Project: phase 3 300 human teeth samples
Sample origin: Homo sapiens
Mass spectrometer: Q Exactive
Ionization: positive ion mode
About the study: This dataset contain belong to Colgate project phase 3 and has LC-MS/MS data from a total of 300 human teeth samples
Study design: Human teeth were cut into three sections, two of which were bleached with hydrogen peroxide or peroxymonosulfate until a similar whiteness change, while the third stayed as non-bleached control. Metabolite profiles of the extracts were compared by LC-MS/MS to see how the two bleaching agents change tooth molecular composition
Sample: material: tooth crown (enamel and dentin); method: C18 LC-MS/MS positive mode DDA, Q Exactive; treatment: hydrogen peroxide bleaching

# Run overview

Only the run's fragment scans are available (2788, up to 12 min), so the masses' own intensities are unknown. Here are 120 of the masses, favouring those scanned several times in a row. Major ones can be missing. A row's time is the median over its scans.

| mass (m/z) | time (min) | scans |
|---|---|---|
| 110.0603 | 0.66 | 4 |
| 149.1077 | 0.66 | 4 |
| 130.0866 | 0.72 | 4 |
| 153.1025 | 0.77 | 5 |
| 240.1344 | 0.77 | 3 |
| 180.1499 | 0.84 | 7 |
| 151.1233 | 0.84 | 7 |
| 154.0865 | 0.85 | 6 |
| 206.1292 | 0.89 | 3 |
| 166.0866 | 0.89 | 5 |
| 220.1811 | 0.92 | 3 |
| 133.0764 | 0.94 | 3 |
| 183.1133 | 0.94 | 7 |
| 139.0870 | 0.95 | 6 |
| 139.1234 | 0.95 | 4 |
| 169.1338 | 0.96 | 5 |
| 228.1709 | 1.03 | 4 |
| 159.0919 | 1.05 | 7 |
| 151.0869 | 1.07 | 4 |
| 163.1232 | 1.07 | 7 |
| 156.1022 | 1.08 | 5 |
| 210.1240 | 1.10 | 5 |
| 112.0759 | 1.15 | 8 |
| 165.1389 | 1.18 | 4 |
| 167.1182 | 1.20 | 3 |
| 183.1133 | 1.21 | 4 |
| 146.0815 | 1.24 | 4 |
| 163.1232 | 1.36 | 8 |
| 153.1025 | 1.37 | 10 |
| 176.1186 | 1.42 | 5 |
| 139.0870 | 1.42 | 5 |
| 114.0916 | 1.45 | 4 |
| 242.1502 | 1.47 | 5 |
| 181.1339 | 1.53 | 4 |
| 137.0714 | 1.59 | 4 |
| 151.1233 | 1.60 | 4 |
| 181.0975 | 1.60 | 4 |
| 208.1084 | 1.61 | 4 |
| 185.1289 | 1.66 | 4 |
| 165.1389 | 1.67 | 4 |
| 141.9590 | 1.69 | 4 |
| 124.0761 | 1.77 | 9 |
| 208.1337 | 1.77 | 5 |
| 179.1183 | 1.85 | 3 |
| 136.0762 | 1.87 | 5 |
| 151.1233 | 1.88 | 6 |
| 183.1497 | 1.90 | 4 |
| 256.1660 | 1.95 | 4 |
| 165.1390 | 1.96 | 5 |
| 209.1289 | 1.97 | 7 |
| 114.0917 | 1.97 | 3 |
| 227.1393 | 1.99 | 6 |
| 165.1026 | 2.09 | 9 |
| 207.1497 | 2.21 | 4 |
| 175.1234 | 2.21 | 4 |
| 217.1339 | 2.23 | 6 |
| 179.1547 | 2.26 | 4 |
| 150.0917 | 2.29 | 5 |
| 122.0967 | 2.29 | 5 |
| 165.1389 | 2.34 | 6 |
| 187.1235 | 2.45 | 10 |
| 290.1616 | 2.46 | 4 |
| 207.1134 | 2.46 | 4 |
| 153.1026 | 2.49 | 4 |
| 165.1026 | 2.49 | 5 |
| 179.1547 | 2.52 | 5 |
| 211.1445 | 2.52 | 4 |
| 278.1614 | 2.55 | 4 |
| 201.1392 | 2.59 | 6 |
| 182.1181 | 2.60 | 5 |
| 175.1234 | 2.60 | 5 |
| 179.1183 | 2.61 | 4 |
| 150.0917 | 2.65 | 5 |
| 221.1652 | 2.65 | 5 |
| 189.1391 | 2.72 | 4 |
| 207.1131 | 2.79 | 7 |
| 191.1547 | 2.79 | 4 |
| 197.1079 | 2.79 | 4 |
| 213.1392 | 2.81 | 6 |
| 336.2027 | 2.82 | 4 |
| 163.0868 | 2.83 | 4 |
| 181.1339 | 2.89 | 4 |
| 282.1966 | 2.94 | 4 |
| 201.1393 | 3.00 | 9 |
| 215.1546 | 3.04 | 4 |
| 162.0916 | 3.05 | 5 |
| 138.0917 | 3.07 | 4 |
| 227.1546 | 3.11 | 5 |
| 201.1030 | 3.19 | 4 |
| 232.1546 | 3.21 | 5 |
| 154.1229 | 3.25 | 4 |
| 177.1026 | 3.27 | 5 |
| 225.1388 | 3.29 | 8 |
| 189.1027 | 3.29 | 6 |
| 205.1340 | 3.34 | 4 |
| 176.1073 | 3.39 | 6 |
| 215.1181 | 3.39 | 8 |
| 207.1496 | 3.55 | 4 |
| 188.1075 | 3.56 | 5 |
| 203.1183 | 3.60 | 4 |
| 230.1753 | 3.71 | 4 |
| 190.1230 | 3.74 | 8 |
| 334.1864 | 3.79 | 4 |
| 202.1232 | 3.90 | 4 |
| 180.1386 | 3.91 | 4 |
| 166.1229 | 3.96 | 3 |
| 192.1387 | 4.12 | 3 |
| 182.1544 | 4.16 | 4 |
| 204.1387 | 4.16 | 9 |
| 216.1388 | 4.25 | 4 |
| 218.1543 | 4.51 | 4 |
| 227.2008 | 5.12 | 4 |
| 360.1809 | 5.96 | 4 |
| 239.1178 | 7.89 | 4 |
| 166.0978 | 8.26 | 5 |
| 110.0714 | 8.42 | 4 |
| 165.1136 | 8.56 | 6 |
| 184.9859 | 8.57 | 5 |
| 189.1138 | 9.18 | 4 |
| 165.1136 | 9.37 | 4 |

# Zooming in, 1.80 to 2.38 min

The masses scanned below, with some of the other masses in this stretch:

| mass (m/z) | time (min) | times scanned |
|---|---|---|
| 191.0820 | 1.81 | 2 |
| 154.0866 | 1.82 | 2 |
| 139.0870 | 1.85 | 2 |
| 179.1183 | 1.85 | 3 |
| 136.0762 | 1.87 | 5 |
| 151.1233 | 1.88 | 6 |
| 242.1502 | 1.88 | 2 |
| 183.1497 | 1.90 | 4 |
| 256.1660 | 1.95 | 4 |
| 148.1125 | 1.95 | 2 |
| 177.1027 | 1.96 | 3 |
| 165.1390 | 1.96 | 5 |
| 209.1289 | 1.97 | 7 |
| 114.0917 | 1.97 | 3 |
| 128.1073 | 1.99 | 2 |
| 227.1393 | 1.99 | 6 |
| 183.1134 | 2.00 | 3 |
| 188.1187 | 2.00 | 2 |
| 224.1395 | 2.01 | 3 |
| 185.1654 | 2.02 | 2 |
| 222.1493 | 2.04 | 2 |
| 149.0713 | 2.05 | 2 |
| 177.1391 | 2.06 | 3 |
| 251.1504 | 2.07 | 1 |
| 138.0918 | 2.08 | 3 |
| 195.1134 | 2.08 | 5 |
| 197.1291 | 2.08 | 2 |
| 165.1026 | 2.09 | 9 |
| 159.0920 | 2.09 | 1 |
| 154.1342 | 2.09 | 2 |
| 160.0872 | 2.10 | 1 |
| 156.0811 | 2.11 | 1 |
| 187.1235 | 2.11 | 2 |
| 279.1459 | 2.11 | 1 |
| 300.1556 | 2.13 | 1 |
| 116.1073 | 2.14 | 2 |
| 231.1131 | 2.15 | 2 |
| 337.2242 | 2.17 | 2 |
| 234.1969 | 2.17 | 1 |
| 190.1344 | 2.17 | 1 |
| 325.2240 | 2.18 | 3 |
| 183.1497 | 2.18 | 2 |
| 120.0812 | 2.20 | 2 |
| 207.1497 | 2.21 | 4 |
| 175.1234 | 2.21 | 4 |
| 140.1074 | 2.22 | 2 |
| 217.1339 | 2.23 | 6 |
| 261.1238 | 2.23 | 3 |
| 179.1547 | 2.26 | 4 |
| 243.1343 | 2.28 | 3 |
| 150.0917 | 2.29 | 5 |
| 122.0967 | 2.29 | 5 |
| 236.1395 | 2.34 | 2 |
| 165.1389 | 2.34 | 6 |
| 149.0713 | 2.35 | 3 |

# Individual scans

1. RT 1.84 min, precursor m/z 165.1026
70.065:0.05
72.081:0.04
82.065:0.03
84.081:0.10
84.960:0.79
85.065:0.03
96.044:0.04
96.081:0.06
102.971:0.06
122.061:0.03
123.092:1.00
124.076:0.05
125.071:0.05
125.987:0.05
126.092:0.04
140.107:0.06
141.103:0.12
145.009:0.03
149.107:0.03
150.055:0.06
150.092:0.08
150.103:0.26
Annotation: Ion formula C9H13N2O+; adduct and structure open. This scan alone may not settle the call.

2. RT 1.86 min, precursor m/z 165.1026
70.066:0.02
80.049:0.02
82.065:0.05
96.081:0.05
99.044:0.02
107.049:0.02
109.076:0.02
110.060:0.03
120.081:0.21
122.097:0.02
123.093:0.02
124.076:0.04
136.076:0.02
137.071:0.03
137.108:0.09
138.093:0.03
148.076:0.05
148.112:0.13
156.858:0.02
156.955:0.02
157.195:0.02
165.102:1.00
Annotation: Best ion formula, uncertain: C9H13N2O+. Estimated probability 0.74.
Annotated peaks:
165.102 C9H13N2O+ precursor
148.076 C9H10NO+ loss of NH3
138.093 C8H12NO+ loss of HCN
137.108 C8H13N2+ loss of CO
137.071 C7H9N2O+ loss of C2H4
136.076 C8H10NO+ loss of CH3N
124.076 C7H10NO+ loss of C2H3N
123.093 C7H11N2+ loss of C2H2O
122.097 C8H12N+ loss of HNCO
120.081 C8H10N+ loss of CH3NO
110.060 C6H8NO+ loss of C3H5N
109.076 C6H9N2+ loss of C3H4O
107.049 C7H7O+ loss of C2H6N2
96.081 C6H10N+ loss of C3H3NO
82.065 C5H8N+ loss of C4H5NO
80.049 C5H6N+ loss of C4H7NO
70.066 C4H8N+ loss of C5H5NO

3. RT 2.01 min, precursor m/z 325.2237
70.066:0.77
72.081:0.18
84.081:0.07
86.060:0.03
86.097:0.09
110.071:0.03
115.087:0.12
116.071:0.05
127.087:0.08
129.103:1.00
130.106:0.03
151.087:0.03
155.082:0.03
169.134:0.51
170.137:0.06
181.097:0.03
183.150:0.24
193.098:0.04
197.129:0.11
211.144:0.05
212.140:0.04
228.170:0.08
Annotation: Likely formula C16H28N4O3 ([M+H]+, ion C16H29N4O3+). Estimated probability 0.87.
Annotated peaks:
228.170 C11H22N3O2+ loss of C5H7NO
211.144 C11H19N2O2+ loss of C5H10N2O
197.129 C10H17N2O2+ loss of C6H12N2O
183.150 C10H19N2O+ loss of C6H10N2O2
169.134 C9H17N2O+ loss of C7H12N2O2
129.103 C6H13N2O+ loss of C10H16N2O2
127.087 C6H11N2O+ loss of C10H18N2O2
116.071 C5H10NO2+
115.087 C5H11N2O+
86.097 C5H12N+
84.081 C5H10N+
72.081 C4H10N+
70.066 C4H8N+

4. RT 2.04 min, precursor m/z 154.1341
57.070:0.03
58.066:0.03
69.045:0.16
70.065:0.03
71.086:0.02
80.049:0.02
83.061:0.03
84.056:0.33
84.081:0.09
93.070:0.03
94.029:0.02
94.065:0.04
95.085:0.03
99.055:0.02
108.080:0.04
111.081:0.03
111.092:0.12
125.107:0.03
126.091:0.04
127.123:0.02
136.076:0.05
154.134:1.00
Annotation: Likely formula C8H15N3 ([M+H]+, ion C8H16N3+). Estimated probability 0.76.
Annotated peaks:
154.134 C8H16N3+ precursor
127.123 C7H15N2+ loss of HCN
125.107 C7H13N2+ loss of CH3N
111.092 C6H11N2+ loss of C2H5N
95.085 C7H11+ loss of CH5N3
94.065 C6H8N+ loss of C2H8N2
93.070 C7H9+ loss of CH7N3
84.081 C5H10N+ loss of C3H6N2
84.056 C3H6N3+ loss of C5H10
83.061 C4H7N2+ loss of C4H9N
80.049 C5H6N+ loss of C3H10N2
71.086 C5H11+ loss of C3H5N3
70.065 C4H8N+ loss of C4H8N2
69.045 C3H5N2+ loss of C5H11N
58.066 C3H8N+ loss of C5H8N2
57.070 C4H9+ loss of C4H7N3

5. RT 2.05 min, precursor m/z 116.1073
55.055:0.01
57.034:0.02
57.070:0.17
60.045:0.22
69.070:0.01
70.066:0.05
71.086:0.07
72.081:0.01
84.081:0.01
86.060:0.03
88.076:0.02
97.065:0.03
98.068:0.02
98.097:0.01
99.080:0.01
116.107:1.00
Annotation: Ion formula C6H14NO+; adduct and structure open. Estimated probability 1.00.
Annotated peaks:
116.107 C6H14NO+ precursor
99.080 C6H11O+ loss of NH3
98.097 C6H12N+ loss of H2O
88.076 C4H10NO+ loss of C2H4
86.060 C4H8NO+ loss of C2H6
84.081 C5H10N+ loss of CH4O
72.081 C4H10N+ loss of C2H4O
71.086 C5H11+ loss of CH3NO
70.066 C4H8N+ loss of C2H6O
69.070 C5H9+ loss of CH5NO
60.045 C2H6NO+ loss of C4H8
57.070 C4H9+ loss of C2H5NO
57.034 C3H5O+ loss of C3H9N
55.055 C4H7+ loss of C2H7NO

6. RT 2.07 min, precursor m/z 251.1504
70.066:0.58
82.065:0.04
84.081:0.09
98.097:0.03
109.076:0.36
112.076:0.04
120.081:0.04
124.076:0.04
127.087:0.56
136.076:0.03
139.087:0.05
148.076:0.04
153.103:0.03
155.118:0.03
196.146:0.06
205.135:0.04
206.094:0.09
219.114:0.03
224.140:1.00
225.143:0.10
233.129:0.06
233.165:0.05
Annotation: Likely formula C12H18N4O2 ([M+H]+, ion C12H19N4O2+). Estimated probability 0.75. Class: Carboxylic acids and derivatives.
Annotated peaks:
224.140 C11H18N3O2+ loss of HCN
206.094 C10H12N3O2+ loss of C2H7N
196.146 C10H18N3O+ loss of C2HNO
139.087 C7H11N2O+ loss of C5H8N2O
127.087 C6H11N2O+ loss of C6H8N2O
120.081 C8H10N+ loss of C4H9N3O2
109.076 C6H9N2+ loss of C6H10N2O2
84.081 C5H10N+ loss of C7H9N3O2
82.065 C5H8N+ loss of C7H11N3O2
70.066 C4H8N+ loss of C8H11N3O2

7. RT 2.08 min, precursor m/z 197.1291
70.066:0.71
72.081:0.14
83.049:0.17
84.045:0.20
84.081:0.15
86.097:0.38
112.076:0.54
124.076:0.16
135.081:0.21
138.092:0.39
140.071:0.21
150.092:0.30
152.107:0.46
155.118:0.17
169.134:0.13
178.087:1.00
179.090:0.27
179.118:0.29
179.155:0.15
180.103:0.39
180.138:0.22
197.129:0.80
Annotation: Best ion formula, uncertain: C10H17N2O2+. Estimated probability 0.80.
Annotated peaks:
197.129 C10H17N2O2+ precursor
180.103 C10H14NO2+ loss of NH3
179.118 C10H15N2O+ loss of H2O
169.134 C9H17N2O+ loss of CO
155.118 C8H15N2O+ loss of C2H2O
152.107 C9H14NO+ loss of CH3NO
150.092 C9H12NO+ loss of CH5NO
140.071 C7H10NO2+ loss of C3H7N
138.092 C8H12NO+ loss of C2H5NO
135.081 C9H11O+ loss of CH6N2O
124.076 C7H10NO+ loss of C3H7NO
112.076 C6H10NO+ loss of C4H7NO
86.097 C5H12N+ loss of C5H5NO2
84.081 C5H10N+ loss of C5H7NO2
84.045 C4H6NO+ loss of C6H11NO
83.049 C5H7O+ loss of C5H10N2O
72.081 C4H10N+ loss of C6H7NO2
70.066 C4H8N+ loss of C6H9NO2

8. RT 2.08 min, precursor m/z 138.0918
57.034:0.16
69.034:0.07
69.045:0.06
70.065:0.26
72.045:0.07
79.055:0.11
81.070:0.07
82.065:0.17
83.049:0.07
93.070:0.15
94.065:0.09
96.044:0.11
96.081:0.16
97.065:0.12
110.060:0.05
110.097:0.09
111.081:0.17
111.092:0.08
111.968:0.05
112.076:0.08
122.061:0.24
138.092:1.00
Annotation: Best ion formula, uncertain: C8H12NO+. Estimated probability 0.77.
Annotated peaks:
138.092 C8H12NO+ precursor
122.061 C7H8NO+ loss of CH4
112.076 C6H10NO+ loss of C2H2
111.081 C7H11O+ loss of HCN
110.097 C7H12N+ loss of CO
110.060 C6H8NO+ loss of C2H4
97.065 C6H9O+ loss of C2H3N
96.081 C6H10N+ loss of C2H2O
96.044 C5H6NO+ loss of C3H6
94.065 C6H8N+ loss of C2H4O
93.070 C7H9+ loss of CH3NO
83.049 C5H7O+ loss of C3H5N
82.065 C5H8N+ loss of C3H4O
81.070 C6H9+ loss of C2H3NO
79.055 C6H7+ loss of C2H5NO
72.045 C3H6NO+ loss of C5H6
70.065 C4H8N+ loss of C4H4O
69.034 C4H5O+ loss of C4H7N
57.034 C3H5O+ loss of C5H7N

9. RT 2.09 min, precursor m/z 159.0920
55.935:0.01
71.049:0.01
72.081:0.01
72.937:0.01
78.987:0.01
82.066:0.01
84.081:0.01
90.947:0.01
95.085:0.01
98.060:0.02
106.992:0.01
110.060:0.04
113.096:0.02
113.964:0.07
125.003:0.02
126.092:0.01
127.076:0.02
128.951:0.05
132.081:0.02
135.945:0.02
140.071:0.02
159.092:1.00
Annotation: Best ion formula, uncertain: C10H11N2+. This scan alone may not settle the call.

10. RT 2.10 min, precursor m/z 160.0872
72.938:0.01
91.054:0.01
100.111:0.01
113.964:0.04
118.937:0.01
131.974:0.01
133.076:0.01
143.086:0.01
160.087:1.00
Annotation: Likely inorganic or metal-containing ion. This scan alone may not settle the call. Estimated probability 0.78.

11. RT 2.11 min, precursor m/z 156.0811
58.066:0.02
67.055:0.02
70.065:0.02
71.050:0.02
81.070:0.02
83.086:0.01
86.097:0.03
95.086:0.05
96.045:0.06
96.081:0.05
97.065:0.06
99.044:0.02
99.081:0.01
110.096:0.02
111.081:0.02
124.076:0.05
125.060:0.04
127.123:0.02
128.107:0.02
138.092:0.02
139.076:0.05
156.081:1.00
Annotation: Best ion formula, uncertain: C11H10N+. Another ion of the same compound would help confirm this.

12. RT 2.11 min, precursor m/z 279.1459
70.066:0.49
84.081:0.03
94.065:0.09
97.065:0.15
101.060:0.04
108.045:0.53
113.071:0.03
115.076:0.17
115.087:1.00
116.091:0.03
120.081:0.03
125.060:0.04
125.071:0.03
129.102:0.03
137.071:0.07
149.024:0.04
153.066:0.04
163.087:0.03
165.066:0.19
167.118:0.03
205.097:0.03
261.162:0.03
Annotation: Likely formula C13H18N4O3 ([M+H]+, ion C13H19N4O3+). Estimated probability 0.81.
Annotated peaks:
165.066 C8H9N2O2+ loss of C5H10N2O
149.024 C8H5O3+ loss of C5H14N4
137.071 C7H9N2O+ loss of C6H10N2O2
115.087 C5H11N2O+ loss of C8H8N2O2
115.076 C6H11O2+ loss of C7H8N4O
108.045 C6H6NO+ loss of C7H13N3O2
101.060 C5H9O2+ loss of C8H10N4O
97.065 C6H9O+ loss of C7H10N4O2
94.065 C6H8N+ loss of C7H11N3O3
70.066 C4H8N+
Ranked candidates for C13H18N4O3 [M+H]+:
0.17 Cn1cccc1C(=O)NCC(=O)N1CCCC1C(N)=O (in silico)
0.83 something else

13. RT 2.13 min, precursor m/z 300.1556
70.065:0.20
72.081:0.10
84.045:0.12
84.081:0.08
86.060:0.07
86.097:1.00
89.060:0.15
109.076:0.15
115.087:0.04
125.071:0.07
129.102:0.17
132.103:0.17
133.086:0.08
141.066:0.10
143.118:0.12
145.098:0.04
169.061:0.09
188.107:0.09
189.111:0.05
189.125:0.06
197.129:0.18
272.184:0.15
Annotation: Likely formula C13H21N3O5 ([M+H]+, ion C13H22N3O5+). Estimated probability 0.72.
Annotated peaks:
197.129 C10H17N2O2+ loss of C3H5NO3
188.107 C12H14NO+
169.061 C7H9N2O3+ loss of C6H13NO2
145.098 C6H13N2O2+ loss of C7H9NO3
143.118 C7H15N2O+ loss of C6H7NO4
141.066 C6H9N2O2+ loss of C7H13NO3
133.086 C6H13O3+ loss of C7H9N3O2
132.103 C6H14NO2+ loss of C7H8N2O3
129.102 C6H13N2O+ loss of C7H9NO4
125.071 C6H9N2O+ loss of C7H13NO4
115.087 C5H11N2O+ loss of C8H11NO4
109.076 C6H9N2+ loss of C7H13NO5
89.060 C4H9O2+
86.097 C5H12N+
86.060 C4H8NO+
84.081 C5H10N+
84.045 C4H6NO+
72.081 C4H10N+
70.065 C4H8N+

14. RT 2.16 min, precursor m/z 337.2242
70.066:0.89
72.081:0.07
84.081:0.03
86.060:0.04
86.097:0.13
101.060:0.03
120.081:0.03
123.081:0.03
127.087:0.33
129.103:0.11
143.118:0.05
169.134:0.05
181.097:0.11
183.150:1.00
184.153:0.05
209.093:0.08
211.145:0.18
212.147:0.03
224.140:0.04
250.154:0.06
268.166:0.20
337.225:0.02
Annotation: Best ion formula, uncertain: C17H29N4O3+. Another ion of the same compound would help confirm this. Estimated probability 0.70.
Annotated peaks:
337.225 C17H29N4O3+ precursor
268.166 C13H22N3O3+ loss of C4H7N
211.145 C11H19N2O2+ loss of C6H10N2O
209.093 C10H13N2O3+ loss of C7H16N2
183.150 C10H19N2O+ loss of C7H10N2O2
181.097 C9H13N2O2+ loss of C8H16N2O
169.134 C9H17N2O+ loss of C8H12N2O2
143.118 C7H15N2O+ loss of C10H14N2O2
129.103 C6H13N2O+
127.087 C6H11N2O+
86.097 C5H12N+
86.060 C4H8NO+
72.081 C4H10N+
70.066 C4H8N+

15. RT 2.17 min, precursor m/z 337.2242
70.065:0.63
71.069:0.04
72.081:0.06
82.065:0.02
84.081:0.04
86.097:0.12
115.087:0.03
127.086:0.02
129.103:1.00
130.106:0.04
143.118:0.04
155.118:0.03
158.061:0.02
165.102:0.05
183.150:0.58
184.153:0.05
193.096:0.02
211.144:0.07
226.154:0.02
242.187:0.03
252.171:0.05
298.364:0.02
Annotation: Best ion formula, uncertain: C17H29N4O3+. Another ion of the same compound would help confirm this. Estimated probability 0.70.
Annotated peaks:
252.171 C13H22N3O2+ loss of C4H7NO
211.144 C11H19N2O2+ loss of C6H10N2O
183.150 C10H19N2O+ loss of C7H10N2O2
165.102 C9H13N2O+ loss of C8H16N2O2
129.103 C6H13N2O+
86.097 C5H12N+
84.081 C5H10N+
72.081 C4H10N+
70.065 C4H8N+

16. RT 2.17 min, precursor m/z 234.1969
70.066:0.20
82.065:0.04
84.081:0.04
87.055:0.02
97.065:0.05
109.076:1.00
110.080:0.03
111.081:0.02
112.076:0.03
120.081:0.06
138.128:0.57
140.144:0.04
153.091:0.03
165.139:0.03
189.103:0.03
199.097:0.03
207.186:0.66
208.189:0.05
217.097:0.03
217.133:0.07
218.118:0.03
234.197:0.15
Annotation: Best ion formula, uncertain: C14H24N3+. Estimated probability 0.80.
Annotated peaks:
234.197 C14H24N3+ precursor
207.186 C13H23N2+ loss of HCN
140.144 C9H18N+ loss of C5H6N2
138.128 C9H16N+ loss of C5H8N2
120.081 C8H10N+ loss of C6H14N2
109.076 C6H9N2+ loss of C8H15N
70.066 C4H8N+ loss of C10H16N2

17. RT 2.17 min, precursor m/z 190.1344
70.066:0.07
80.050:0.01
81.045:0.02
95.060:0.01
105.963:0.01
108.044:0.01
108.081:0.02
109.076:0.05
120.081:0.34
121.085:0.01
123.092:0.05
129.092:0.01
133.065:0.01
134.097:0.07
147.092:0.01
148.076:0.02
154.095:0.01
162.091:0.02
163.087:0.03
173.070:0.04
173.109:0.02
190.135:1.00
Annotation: Best ion formula, uncertain: C11H16N3+. Estimated probability 0.56.
Annotated peaks:
190.135 C11H16N3+ precursor
173.109 C11H13N2+ loss of NH3
134.097 C9H12N+ loss of C2H4N2
123.092 C7H11N2+ loss of C4H5N
120.081 C8H10N+ loss of C3H6N2
109.076 C6H9N2+ loss of C5H7N
108.081 C7H10N+ loss of C4H6N2
95.060 C5H7N2+ loss of C6H9N
81.045 C4H5N2+ loss of C7H11N
80.050 C5H6N+ loss of C6H10N2
70.066 C4H8N+ loss of C7H8N2

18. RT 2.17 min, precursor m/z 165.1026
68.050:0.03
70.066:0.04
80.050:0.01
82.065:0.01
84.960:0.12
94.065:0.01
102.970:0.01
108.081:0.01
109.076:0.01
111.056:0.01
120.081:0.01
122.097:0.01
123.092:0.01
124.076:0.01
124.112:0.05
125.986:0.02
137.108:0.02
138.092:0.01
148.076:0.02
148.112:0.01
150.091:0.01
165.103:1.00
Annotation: Best ion formula, uncertain: C9H13N2O+.

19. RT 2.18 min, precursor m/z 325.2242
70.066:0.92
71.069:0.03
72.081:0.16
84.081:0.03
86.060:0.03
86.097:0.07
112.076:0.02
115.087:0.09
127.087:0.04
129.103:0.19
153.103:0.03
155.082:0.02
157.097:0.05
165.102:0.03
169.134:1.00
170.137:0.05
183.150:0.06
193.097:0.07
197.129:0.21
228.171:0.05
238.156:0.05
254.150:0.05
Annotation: Likely formula C16H28N4O3 ([M+H]+, ion C16H29N4O3+). Estimated probability 0.90.
Annotated peaks:
254.150 C12H20N3O3+ loss of C4H9N
238.156 C12H20N3O2+ loss of C4H9NO
228.171 C11H22N3O2+ loss of C5H7NO
197.129 C10H17N2O2+ loss of C6H12N2O
193.097 C10H13N2O2+ loss of C6H16N2O
183.150 C10H19N2O+ loss of C6H10N2O2
169.134 C9H17N2O+ loss of C7H12N2O2
157.097 C7H13N2O2+ loss of C9H16N2O
129.103 C6H13N2O+ loss of C10H16N2O2
127.087 C6H11N2O+ loss of C10H18N2O2
115.087 C5H11N2O+
86.097 C5H12N+
72.081 C4H10N+
70.066 C4H8N+

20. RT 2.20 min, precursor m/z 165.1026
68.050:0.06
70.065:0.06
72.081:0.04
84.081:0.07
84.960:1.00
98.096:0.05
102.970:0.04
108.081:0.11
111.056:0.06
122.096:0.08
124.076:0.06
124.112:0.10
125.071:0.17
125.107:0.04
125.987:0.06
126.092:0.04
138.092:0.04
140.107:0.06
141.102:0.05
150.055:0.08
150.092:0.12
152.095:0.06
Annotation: Best ion formula, uncertain: C9H13N2O+. This scan alone may not settle the call. Some main peaks are unassigned, so the spectrum may be mixed.

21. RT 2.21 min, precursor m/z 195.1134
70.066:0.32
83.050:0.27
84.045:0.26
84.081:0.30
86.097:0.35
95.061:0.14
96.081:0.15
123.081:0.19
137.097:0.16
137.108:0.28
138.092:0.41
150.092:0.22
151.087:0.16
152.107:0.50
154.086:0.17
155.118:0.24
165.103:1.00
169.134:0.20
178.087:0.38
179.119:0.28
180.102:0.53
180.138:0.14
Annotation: Best ion formula, uncertain: C10H15N2O2+. This scan alone may not settle the call. Estimated probability 0.62.
Annotated peaks:
178.087 C10H12NO2+ loss of NH3
165.103 C9H13N2O+ loss of CH2O
154.086 C8H12NO2+ loss of C2H3N
152.107 C9H14NO+ loss of HNCO
151.087 C8H11N2O+ loss of C2H4O
150.092 C9H12NO+ loss of CH3NO
138.092 C8H12NO+ loss of C2H3NO
137.108 C8H13N2+ loss of C2H2O2
137.097 C9H13O+ loss of CH2N2O
123.081 C8H11O+ loss of C2H4N2O
96.081 C6H10N+ loss of C4H5NO2
95.061 C5H7N2+ loss of C5H8O2
86.097 C5H12N+ loss of C5H3NO2
84.081 C5H10N+ loss of C5H5NO2
84.045 C4H6NO+ loss of C6H9NO
83.050 C5H7O+ loss of C5H8N2O
70.066 C4H8N+ loss of C6H7NO2

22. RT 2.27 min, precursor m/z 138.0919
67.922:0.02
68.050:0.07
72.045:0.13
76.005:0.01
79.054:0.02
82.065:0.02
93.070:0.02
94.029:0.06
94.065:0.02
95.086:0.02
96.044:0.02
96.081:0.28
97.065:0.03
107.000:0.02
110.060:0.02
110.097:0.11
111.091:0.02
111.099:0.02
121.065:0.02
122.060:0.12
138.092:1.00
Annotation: Ion formula C8H12NO+; adduct and structure open. Estimated probability 0.99.
Annotated peaks:
138.092 C8H12NO+ precursor
122.060 C7H8NO+ loss of CH4
121.065 C8H9O+ loss of NH3
110.097 C7H12N+ loss of CO
110.060 C6H8NO+ loss of C2H4
97.065 C6H9O+ loss of C2H3N
96.081 C6H10N+ loss of C2H2O
96.044 C5H6NO+ loss of C3H6
95.086 C7H11+ loss of HNCO
94.065 C6H8N+ loss of C2H4O
94.029 C5H4NO+ loss of C3H8
93.070 C7H9+ loss of CH3NO
82.065 C5H8N+ loss of C3H4O
79.054 C6H7+ loss of C2H5NO
72.045 C3H6NO+ loss of C5H6
68.050 C4H6N+ loss of C4H6O
Ranked candidates for C8H11NO [M+H]+:
0.15 2-Acetyl-1-ethylpyrrole, CCn1cccc1C(C)=O
0.85 something else

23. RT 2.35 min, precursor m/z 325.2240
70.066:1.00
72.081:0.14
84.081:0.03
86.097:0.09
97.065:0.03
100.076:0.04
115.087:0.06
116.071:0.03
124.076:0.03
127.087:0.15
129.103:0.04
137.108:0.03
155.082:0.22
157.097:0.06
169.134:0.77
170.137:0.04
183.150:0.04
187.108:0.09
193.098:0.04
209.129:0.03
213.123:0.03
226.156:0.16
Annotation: Likely formula C16H28N4O3 ([M+H]+, ion C16H29N4O3+). Estimated probability 0.86.
Annotated peaks:
226.156 C11H20N3O2+ loss of C5H9NO
193.098 C10H13N2O2+ loss of C6H16N2O
187.108 C8H15N2O3+ loss of C8H14N2
169.134 C9H17N2O+ loss of C7H12N2O2
157.097 C7H13N2O2+ loss of C9H16N2O
155.082 C7H11N2O2+ loss of C9H18N2O
129.103 C6H13N2O+ loss of C10H16N2O2
127.087 C6H11N2O+ loss of C10H18N2O2
115.087 C5H11N2O+
86.097 C5H12N+
72.081 C4H10N+
70.066 C4H8N+

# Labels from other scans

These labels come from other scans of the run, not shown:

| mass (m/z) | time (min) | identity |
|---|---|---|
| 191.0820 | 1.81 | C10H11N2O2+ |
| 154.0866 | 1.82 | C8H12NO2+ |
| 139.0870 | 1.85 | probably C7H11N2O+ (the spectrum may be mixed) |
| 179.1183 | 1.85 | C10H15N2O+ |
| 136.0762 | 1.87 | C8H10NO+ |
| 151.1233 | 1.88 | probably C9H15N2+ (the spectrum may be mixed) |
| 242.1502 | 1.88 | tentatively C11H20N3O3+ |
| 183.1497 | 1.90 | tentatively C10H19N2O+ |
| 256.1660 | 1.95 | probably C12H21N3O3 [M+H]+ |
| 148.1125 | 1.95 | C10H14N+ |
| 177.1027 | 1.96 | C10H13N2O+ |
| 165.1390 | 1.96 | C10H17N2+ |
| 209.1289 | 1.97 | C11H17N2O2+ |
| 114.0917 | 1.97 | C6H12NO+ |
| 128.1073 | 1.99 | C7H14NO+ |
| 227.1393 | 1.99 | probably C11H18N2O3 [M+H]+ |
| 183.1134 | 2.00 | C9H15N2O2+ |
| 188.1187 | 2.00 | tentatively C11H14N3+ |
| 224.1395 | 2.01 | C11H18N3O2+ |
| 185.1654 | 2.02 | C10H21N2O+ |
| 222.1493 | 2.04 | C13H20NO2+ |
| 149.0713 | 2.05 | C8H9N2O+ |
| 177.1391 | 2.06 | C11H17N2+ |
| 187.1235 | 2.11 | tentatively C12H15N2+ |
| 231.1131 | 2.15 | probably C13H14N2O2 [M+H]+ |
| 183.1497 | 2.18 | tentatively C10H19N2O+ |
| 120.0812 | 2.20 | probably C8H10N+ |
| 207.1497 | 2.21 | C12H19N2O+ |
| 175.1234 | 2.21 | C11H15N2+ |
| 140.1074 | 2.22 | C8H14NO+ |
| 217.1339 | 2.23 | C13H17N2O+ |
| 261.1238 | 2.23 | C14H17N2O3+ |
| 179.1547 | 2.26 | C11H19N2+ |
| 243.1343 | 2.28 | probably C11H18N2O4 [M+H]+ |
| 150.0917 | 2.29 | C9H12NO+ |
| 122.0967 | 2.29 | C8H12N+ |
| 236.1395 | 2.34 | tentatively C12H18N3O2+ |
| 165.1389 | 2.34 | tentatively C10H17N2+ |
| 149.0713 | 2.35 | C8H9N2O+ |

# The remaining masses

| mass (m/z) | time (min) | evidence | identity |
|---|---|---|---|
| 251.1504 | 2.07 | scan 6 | probably C12H18N4O2 [M+H]+ |
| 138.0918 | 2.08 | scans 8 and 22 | tentatively C8H12NO+ |
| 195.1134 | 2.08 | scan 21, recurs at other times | tentatively C10H15N2O2+ (perhaps background, or a peak's tail) |
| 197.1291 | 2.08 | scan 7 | tentatively C10H17N2O2+ |
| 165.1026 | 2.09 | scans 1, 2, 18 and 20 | probably C9H13N2O+ |
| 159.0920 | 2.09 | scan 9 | tentatively C10H11N2+ |
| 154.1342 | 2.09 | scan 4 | probably C8H15N3 [M+H]+ |
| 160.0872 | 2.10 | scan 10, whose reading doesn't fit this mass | unknown |
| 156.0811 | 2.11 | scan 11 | tentatively C11H10N+ |
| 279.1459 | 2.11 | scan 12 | probably C13H18N4O3 [M+H]+ |
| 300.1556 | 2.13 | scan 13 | probably C13H21N3O5 [M+H]+ |
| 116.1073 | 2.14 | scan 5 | C6H14NO+ |
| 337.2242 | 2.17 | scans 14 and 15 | tentatively C17H29N4O3+ |
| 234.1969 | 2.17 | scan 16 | tentatively C14H24N3+ |
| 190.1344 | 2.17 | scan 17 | tentatively C11H16N3+ |
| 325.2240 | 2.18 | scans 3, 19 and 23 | probably C16H28N4O3 [M+H]+ |